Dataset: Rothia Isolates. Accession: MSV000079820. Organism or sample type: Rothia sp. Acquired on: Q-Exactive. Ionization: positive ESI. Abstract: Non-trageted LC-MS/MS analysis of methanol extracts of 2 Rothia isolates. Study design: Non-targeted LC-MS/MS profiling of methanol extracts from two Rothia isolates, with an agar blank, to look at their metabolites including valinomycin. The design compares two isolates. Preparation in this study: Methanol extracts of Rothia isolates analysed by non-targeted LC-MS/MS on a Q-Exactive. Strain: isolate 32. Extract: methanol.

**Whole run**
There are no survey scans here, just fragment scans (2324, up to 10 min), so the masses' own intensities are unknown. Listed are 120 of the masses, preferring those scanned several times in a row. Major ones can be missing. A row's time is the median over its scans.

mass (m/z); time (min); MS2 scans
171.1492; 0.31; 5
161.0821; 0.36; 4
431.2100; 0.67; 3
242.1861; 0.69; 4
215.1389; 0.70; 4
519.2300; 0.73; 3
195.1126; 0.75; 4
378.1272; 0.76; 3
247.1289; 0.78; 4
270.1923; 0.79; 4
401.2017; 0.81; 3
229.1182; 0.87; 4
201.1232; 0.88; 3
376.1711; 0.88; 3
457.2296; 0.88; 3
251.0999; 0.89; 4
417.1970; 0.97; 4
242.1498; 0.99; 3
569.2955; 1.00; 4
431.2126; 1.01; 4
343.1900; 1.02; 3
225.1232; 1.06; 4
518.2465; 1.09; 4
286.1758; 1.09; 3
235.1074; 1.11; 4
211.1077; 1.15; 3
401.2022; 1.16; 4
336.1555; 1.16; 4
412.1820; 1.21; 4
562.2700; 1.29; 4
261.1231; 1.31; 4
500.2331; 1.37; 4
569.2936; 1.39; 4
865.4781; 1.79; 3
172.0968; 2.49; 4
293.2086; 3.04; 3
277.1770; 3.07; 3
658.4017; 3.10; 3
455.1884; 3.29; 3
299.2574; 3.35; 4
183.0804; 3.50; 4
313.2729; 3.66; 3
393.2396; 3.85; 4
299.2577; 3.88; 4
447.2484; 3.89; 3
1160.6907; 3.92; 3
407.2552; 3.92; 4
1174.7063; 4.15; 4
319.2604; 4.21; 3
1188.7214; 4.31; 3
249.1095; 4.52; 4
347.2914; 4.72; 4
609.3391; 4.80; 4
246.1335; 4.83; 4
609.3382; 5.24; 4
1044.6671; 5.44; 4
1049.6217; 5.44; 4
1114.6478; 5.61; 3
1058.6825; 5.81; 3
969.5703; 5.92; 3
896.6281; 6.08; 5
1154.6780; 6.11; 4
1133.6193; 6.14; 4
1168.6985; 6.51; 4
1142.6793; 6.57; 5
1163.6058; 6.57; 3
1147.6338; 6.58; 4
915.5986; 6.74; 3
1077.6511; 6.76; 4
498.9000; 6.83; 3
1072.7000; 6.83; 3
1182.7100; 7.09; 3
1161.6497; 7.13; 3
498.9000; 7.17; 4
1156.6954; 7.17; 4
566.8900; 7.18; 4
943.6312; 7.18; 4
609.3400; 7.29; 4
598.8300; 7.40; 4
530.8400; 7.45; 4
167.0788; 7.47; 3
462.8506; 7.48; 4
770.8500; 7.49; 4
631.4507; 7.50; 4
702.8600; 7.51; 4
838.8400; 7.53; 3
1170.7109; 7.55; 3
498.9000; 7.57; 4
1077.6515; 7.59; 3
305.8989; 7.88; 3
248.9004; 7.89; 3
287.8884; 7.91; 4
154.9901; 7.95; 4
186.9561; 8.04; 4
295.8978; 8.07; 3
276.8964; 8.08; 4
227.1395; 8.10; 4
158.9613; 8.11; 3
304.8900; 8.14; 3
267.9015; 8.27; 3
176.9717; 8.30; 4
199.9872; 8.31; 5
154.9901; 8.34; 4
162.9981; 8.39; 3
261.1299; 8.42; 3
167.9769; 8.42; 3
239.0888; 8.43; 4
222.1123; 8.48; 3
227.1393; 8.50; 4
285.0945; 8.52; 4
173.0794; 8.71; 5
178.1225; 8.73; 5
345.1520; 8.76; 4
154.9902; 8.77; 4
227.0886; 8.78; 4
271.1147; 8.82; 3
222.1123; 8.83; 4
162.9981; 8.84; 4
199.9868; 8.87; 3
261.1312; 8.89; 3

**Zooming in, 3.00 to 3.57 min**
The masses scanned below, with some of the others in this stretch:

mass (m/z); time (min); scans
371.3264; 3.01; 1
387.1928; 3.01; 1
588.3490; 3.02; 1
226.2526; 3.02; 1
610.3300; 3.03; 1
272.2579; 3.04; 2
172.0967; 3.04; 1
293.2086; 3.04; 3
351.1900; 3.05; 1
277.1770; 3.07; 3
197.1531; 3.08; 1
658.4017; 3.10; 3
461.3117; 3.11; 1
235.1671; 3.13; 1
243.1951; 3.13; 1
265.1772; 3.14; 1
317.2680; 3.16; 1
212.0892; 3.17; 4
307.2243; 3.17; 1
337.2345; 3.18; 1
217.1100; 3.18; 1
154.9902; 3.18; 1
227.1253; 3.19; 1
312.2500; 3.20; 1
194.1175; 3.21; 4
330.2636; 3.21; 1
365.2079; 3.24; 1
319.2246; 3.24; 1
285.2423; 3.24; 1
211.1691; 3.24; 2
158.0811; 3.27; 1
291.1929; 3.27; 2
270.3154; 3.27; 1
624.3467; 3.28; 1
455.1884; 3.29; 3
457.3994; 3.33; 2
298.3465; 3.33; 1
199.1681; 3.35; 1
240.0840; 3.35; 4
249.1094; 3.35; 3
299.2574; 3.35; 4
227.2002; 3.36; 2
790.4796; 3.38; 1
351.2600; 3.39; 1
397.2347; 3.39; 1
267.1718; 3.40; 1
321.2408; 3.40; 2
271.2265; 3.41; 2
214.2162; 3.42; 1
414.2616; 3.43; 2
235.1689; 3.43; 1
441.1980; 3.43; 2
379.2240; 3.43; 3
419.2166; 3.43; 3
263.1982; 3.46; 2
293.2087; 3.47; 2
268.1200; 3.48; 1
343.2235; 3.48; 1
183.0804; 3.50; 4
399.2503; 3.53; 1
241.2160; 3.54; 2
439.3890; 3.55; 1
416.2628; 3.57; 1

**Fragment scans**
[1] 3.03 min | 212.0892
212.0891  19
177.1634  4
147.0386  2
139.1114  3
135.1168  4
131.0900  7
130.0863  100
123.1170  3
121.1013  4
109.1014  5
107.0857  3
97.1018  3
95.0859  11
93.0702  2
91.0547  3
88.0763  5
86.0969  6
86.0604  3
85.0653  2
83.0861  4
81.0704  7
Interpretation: Fragments: 130.0863 C6H12NO2+, 109.1014 C8H13+, 95.0859 C7H11+, 88.0763 C4H10NO+, 86.0969 C5H12N+, 81.0704 C6H9+. C8H15NNaO4+; most likely C8H15NO4 as [M+Na]+. No structure assigned. Likely class: Carboxylic acids and derivatives.
Ranked candidates for C8H15NO4 [M+Na]+: CC(=O)OCCN(CCO)C(C)=O (in silico), p=15%; none of these, p=85%

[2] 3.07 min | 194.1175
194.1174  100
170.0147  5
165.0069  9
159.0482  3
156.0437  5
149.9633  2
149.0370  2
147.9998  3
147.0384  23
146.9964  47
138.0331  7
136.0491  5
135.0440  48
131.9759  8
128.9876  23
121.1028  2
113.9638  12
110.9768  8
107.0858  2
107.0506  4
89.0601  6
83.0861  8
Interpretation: Assigned product ions: 135.0440 C8H7O2+, 107.0858 C8H11+, 83.0861 C6H11+. Composition C11H16NO2+; not identified further.

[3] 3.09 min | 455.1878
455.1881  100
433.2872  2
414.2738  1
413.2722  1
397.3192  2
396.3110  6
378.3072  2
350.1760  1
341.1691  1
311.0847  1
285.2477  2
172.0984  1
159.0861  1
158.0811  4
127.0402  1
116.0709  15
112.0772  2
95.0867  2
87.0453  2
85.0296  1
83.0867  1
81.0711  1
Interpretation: Best ion formula, uncertain: C20H32NaO10+. Another ion of the same compound would help confirm this.

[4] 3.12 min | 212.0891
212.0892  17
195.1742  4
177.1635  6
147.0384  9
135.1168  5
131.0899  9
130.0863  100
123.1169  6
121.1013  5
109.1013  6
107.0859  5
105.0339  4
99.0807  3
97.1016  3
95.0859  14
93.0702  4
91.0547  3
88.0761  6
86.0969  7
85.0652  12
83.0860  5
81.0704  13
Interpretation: Assigned product ions: 130.0863 C6H12NO2+, 95.0859 C7H11+, 88.0761 C4H10NO+, 86.0969 C5H12N+, 85.0652 C5H9O+, 81.0704 C6H9+. C8H15NNaO4+; most likely C8H15NO4 as [M+Na]+. No structure assigned. Likely class: Carboxylic acids and derivatives.
Ranked candidates for C8H15NO4 [M+Na]+: CC(=O)OCCN(CCO)C(C)=O (in silico), p=15%; none of these, p=85%

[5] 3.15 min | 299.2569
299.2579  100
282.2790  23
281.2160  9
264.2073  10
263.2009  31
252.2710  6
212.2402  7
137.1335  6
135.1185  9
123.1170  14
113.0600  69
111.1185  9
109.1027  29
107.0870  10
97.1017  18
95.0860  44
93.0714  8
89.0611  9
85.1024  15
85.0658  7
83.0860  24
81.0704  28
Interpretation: Assigned ions: 123.1170 C9H15+, 113.0600 C6H9O2+, 97.1017 C7H13+, 95.0860 C7H11+, 83.0860 C6H11+, 81.0704 C6H9+. Best ion formula, uncertain: C18H35O3+.
Ranked candidates for C18H34O3 [M+H]+: FA 18:1+1O, CCCCCCCCC1OC1CCCCCCCC(=O)O, p=6%; none of these, p=94%

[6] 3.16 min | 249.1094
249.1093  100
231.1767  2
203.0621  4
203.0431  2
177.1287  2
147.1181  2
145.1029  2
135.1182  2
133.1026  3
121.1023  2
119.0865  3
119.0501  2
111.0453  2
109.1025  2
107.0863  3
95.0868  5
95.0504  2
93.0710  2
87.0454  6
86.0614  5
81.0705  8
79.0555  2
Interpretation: Composition C12H18NaO4+; not identified further. Another ion of the same compound would help confirm this.

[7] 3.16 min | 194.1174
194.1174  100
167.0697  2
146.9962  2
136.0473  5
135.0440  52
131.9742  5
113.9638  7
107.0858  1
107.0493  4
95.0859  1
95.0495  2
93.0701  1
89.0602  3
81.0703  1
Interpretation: Fragments: 135.0440 C8H7O2+, 107.0493 C7H7O+. Composition C11H16NO2+; not identified further.

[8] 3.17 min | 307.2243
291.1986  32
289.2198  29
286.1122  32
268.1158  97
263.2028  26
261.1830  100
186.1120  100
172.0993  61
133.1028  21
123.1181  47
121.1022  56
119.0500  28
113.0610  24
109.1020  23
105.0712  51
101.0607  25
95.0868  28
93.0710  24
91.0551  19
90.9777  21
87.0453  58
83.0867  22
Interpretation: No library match. Formula: undetermined. Losses from the precursor: C2H6O to 261.1830.

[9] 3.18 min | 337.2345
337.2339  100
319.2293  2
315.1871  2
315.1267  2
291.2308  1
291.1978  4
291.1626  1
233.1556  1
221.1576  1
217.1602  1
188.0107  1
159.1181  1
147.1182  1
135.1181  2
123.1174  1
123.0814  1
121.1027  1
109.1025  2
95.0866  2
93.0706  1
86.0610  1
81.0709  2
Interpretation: Best ion formula, uncertain: C18H34NaO4+. The call may need more than this one scan.

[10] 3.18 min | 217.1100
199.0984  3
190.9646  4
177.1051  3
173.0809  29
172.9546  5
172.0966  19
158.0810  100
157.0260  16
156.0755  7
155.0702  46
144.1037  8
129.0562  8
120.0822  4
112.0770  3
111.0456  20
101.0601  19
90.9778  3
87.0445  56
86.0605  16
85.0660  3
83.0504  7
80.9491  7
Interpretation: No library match. Formula: undetermined. Small ions: 86.0605 C4H8NO+.

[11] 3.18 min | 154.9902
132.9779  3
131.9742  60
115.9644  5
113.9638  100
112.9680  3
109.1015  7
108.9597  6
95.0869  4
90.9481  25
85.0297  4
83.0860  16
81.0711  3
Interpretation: Likely inorganic or metal-containing ion.

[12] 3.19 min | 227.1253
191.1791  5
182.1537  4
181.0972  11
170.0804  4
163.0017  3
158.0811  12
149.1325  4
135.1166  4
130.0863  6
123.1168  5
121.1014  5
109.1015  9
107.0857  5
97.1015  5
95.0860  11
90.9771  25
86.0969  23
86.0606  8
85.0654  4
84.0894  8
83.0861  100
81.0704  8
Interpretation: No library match. Formula: undetermined. Small ions: 158.0811 C7H12NO3+, 97.1015 C7H13+, 86.0969 C5H12N+, 83.0861 C6H11+. Often a marker: 86.0969 (leucine or isoleucine immonium); isomers are possible.

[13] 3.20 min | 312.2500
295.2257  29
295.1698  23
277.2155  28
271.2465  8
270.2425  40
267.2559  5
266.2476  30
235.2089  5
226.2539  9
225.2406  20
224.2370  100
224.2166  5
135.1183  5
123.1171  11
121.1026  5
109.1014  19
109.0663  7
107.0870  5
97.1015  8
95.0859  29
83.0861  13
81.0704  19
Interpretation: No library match. Formula: undetermined. Small ions: 109.1014 C8H13+, 97.1015 C7H13+, 95.0859 C7H11+, 83.0861 C6H11+, 81.0704 C6H9+.

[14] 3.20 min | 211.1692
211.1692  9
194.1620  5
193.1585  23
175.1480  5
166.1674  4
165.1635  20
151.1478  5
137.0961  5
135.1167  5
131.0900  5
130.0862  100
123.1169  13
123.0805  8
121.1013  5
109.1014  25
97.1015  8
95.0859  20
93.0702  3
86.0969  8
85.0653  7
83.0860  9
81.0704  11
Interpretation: Fragment formulas: 193.1585 C13H21O+, 165.1635 C12H21+, 123.1169 C9H15+, 109.1014 C8H13+, 95.0859 C7H11+, 81.0704 C6H9+. C13H23O2+; most likely C13H22O2 as [M+H]+. No structure assigned.

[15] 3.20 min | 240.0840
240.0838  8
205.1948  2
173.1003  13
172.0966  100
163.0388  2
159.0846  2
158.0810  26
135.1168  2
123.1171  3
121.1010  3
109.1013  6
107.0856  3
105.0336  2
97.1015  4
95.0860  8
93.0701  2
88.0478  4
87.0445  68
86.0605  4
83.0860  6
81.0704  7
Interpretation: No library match. Candidate ion formulas, none certain: C9H15NNaO5+ 0.20. Small ions: 172.0966 C8H14NO3+, 158.0810 C7H12NO3+, 87.0445 C4H7O2+, 83.0860 C6H11+, 81.0704 C6H9+.

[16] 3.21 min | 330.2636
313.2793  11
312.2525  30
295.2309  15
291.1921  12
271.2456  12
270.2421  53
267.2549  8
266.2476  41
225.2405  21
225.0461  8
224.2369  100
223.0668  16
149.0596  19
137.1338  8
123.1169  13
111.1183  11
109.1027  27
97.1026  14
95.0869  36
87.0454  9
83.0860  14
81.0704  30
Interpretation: Fragments: 270.2421 C16H32NO2+, 224.2369 C15H30N+. Composition C18H36NO4+; not identified further.

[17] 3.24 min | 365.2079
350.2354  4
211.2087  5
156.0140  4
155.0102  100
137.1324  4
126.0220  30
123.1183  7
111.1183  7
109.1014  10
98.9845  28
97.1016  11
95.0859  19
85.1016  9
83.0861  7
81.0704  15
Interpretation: Fragments: 155.0102 C3H8O5P+, 98.9845 H4O4P+, 95.0859 C7H11+. Best ion formula, uncertain: C17H34O6P+.

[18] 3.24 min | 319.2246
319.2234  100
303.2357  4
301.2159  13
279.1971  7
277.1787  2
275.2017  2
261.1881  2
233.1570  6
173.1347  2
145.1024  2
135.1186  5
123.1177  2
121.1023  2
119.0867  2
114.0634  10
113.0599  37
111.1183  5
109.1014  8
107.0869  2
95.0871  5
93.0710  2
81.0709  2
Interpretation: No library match. Formula: undetermined. Small ions: 113.0599 C6H9O2+, 109.1014 C8H13+.

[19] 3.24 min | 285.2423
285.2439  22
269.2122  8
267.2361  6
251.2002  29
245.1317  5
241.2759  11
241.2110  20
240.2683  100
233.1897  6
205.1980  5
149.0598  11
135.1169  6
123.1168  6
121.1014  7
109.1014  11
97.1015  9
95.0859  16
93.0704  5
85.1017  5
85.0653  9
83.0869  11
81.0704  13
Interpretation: Fragments: 251.2002 C16H27O2+, 95.0859 C7H11+, 81.0704 C6H9+. Composition C17H33O3+; not identified further. Some main peaks are unassigned, so the spectrum may be mixed.

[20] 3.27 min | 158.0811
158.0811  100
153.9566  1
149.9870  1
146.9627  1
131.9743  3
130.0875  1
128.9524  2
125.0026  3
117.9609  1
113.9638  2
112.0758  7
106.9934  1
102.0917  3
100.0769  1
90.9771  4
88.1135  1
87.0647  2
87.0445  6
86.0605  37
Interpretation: Composition C7H12NO3+; not identified further. A better scan would help confirm this.

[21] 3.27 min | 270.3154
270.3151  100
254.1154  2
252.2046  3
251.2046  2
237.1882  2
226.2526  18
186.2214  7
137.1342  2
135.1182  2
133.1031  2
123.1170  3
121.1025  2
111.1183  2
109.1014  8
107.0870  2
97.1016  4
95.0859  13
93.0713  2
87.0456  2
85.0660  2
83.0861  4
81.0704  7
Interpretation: Peaks explained: 226.2526 C15H32N+, 186.2214 C12H28N+. Composition C18H40N+; not identified further.

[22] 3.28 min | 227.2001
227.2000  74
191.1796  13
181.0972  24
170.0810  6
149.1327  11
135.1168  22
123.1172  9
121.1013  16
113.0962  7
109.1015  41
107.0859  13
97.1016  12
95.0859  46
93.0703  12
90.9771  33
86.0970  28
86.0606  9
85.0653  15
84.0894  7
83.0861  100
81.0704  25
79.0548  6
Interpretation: Peaks explained: 95.0859 C7H11+, 83.0861 C6H11+. Level 4: C14H27O2+.

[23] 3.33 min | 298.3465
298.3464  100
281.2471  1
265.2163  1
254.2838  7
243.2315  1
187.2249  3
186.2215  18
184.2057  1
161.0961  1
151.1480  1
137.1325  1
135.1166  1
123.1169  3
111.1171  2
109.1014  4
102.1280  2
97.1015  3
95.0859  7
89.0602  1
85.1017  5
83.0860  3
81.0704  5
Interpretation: Peaks explained: 254.2838 C17H36N+, 186.2215 C12H28N+. Composition C20H44N+; not identified further.

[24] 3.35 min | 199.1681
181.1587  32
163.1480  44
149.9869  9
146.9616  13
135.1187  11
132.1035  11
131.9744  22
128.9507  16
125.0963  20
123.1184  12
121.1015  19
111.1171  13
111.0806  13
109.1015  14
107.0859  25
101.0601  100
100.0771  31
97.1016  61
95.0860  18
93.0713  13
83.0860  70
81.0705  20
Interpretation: Peaks explained: 101.0601 C5H9O2+, 83.0860 C6H11+. C12H23O2+; most likely C12H22O2 as [M+H]+. No structure assigned.

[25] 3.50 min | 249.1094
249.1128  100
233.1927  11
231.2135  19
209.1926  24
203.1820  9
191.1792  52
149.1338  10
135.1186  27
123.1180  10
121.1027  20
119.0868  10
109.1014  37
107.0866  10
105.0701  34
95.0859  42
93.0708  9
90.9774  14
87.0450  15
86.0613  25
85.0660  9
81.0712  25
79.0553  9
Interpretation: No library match. Formula: undetermined. Small ions: 109.1014 C8H13+, 105.0701 C8H9+, 95.0859 C7H11+.

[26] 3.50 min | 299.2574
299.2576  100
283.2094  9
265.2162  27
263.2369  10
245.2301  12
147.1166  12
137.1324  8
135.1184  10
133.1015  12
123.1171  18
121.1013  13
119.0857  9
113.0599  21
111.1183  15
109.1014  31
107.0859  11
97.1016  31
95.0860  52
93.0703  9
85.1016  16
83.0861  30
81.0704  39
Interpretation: Fragment formulas: 95.0860 C7H11+, 81.0704 C6H9+. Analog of FA 18:2; mass difference +18.0106, +H2O. 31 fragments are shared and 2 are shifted. Ion formula C18H35O3+. The link is tentative.

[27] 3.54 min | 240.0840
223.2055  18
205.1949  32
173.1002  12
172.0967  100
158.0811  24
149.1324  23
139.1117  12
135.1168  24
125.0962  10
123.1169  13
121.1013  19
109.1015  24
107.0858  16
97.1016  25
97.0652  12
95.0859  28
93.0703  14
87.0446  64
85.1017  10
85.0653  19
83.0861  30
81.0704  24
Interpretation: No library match. Formula: undetermined. Small ions: 172.0967 C8H14NO3+, 158.0811 C7H12NO3+, 87.0446 C4H7O2+, 83.0861 C6H11+, 81.0704 C6H9+.

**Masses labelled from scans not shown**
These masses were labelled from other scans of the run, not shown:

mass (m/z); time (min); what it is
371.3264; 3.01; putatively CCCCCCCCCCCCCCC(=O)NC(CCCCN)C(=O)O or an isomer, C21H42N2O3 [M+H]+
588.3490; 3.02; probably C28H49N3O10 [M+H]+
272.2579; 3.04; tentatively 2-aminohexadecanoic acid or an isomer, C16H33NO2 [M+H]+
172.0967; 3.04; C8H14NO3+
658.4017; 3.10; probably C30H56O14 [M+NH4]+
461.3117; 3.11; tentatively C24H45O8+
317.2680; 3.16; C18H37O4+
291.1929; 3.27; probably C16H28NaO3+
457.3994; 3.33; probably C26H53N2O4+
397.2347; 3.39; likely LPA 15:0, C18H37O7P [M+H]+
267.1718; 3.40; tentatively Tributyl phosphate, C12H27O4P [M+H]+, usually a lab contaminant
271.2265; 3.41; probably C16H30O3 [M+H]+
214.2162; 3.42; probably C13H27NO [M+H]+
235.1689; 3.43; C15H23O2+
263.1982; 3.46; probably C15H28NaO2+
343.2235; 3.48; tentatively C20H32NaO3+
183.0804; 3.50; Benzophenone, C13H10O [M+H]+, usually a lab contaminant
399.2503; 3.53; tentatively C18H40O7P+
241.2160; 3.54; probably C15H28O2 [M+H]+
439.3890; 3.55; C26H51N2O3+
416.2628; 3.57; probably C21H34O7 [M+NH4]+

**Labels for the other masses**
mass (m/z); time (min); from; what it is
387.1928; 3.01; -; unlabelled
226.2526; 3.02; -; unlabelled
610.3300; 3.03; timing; probably [M+Na]+ of the molecule that gives 588.3490 (C28H49N3O10)
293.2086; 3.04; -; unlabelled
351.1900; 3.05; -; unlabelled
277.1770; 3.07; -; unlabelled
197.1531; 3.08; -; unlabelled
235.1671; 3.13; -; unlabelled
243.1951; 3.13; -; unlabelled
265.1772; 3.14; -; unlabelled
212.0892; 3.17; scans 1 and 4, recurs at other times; probably C8H15NO4 [M+Na]+ (perhaps background, or a peak's tail)
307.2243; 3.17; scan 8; unlabelled
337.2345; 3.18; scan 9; tentatively C18H34NaO4+
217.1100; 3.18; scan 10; unlabelled
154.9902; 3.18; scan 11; probably an inorganic or metal-containing ion
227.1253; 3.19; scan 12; unlabelled
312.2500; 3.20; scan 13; unlabelled
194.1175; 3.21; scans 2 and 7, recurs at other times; probably C11H16NO2+ (perhaps background, or a peak's tail)
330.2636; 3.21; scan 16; C18H36NO4+
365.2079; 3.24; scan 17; tentatively C17H34O6P+
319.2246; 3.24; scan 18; unlabelled
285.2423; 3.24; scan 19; probably C17H33O3+ (the spectrum may be mixed)
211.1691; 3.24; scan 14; probably C13H22O2 [M+H]+
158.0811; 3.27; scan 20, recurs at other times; probably C7H12NO3+ (perhaps background, or a peak's tail)
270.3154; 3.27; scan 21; probably C18H40N+
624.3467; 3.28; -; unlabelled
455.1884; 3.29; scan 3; tentatively C20H32NaO10+
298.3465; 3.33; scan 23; C20H44N+
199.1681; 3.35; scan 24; probably C12H22O2 [M+H]+
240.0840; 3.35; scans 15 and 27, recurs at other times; unlabelled (perhaps background, or a peak's tail)
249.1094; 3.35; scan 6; probably C12H18NaO4+
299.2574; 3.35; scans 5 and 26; tentatively C18H35O3+
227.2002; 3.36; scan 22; C14H27O2+
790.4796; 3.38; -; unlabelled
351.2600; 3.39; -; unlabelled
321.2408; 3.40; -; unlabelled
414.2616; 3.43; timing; probably [M+NH4]+ of the molecule that gives 397.2347 (likely LPA 15:0)
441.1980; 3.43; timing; probably [M+2Na-H]+ of the molecule that gives 397.2347 (likely LPA 15:0)
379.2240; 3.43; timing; probably [M+H-H2O]+ of the molecule that gives 397.2347 (likely LPA 15:0)
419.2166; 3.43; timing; probably [M+Na]+ of the molecule that gives 397.2347 (likely LPA 15:0)
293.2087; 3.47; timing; probably [M+Na]+ of the molecule that gives 271.2265 (C16H30O3)
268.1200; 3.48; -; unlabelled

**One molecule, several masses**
- At 3.02 min, 2 masses probably come from one molecule, C28H49N3O10: 588.3490 [M+H]+ and 610.3300 [M+Na]+.
- At 3.39 min, 5 masses probably come from one molecule, likely LPA 15:0 (C18H37O7P): 397.2347 [M+H]+, 419.2166 [M+Na]+, 414.2616 [M+NH4]+, 379.2240 [M+H-H2O]+ and 441.1980 [M+2Na-H]+.
- At 3.41 min, 2 masses probably come from one molecule, C16H30O3: 271.2265 [M+H]+ and 293.2087 [M+Na]+.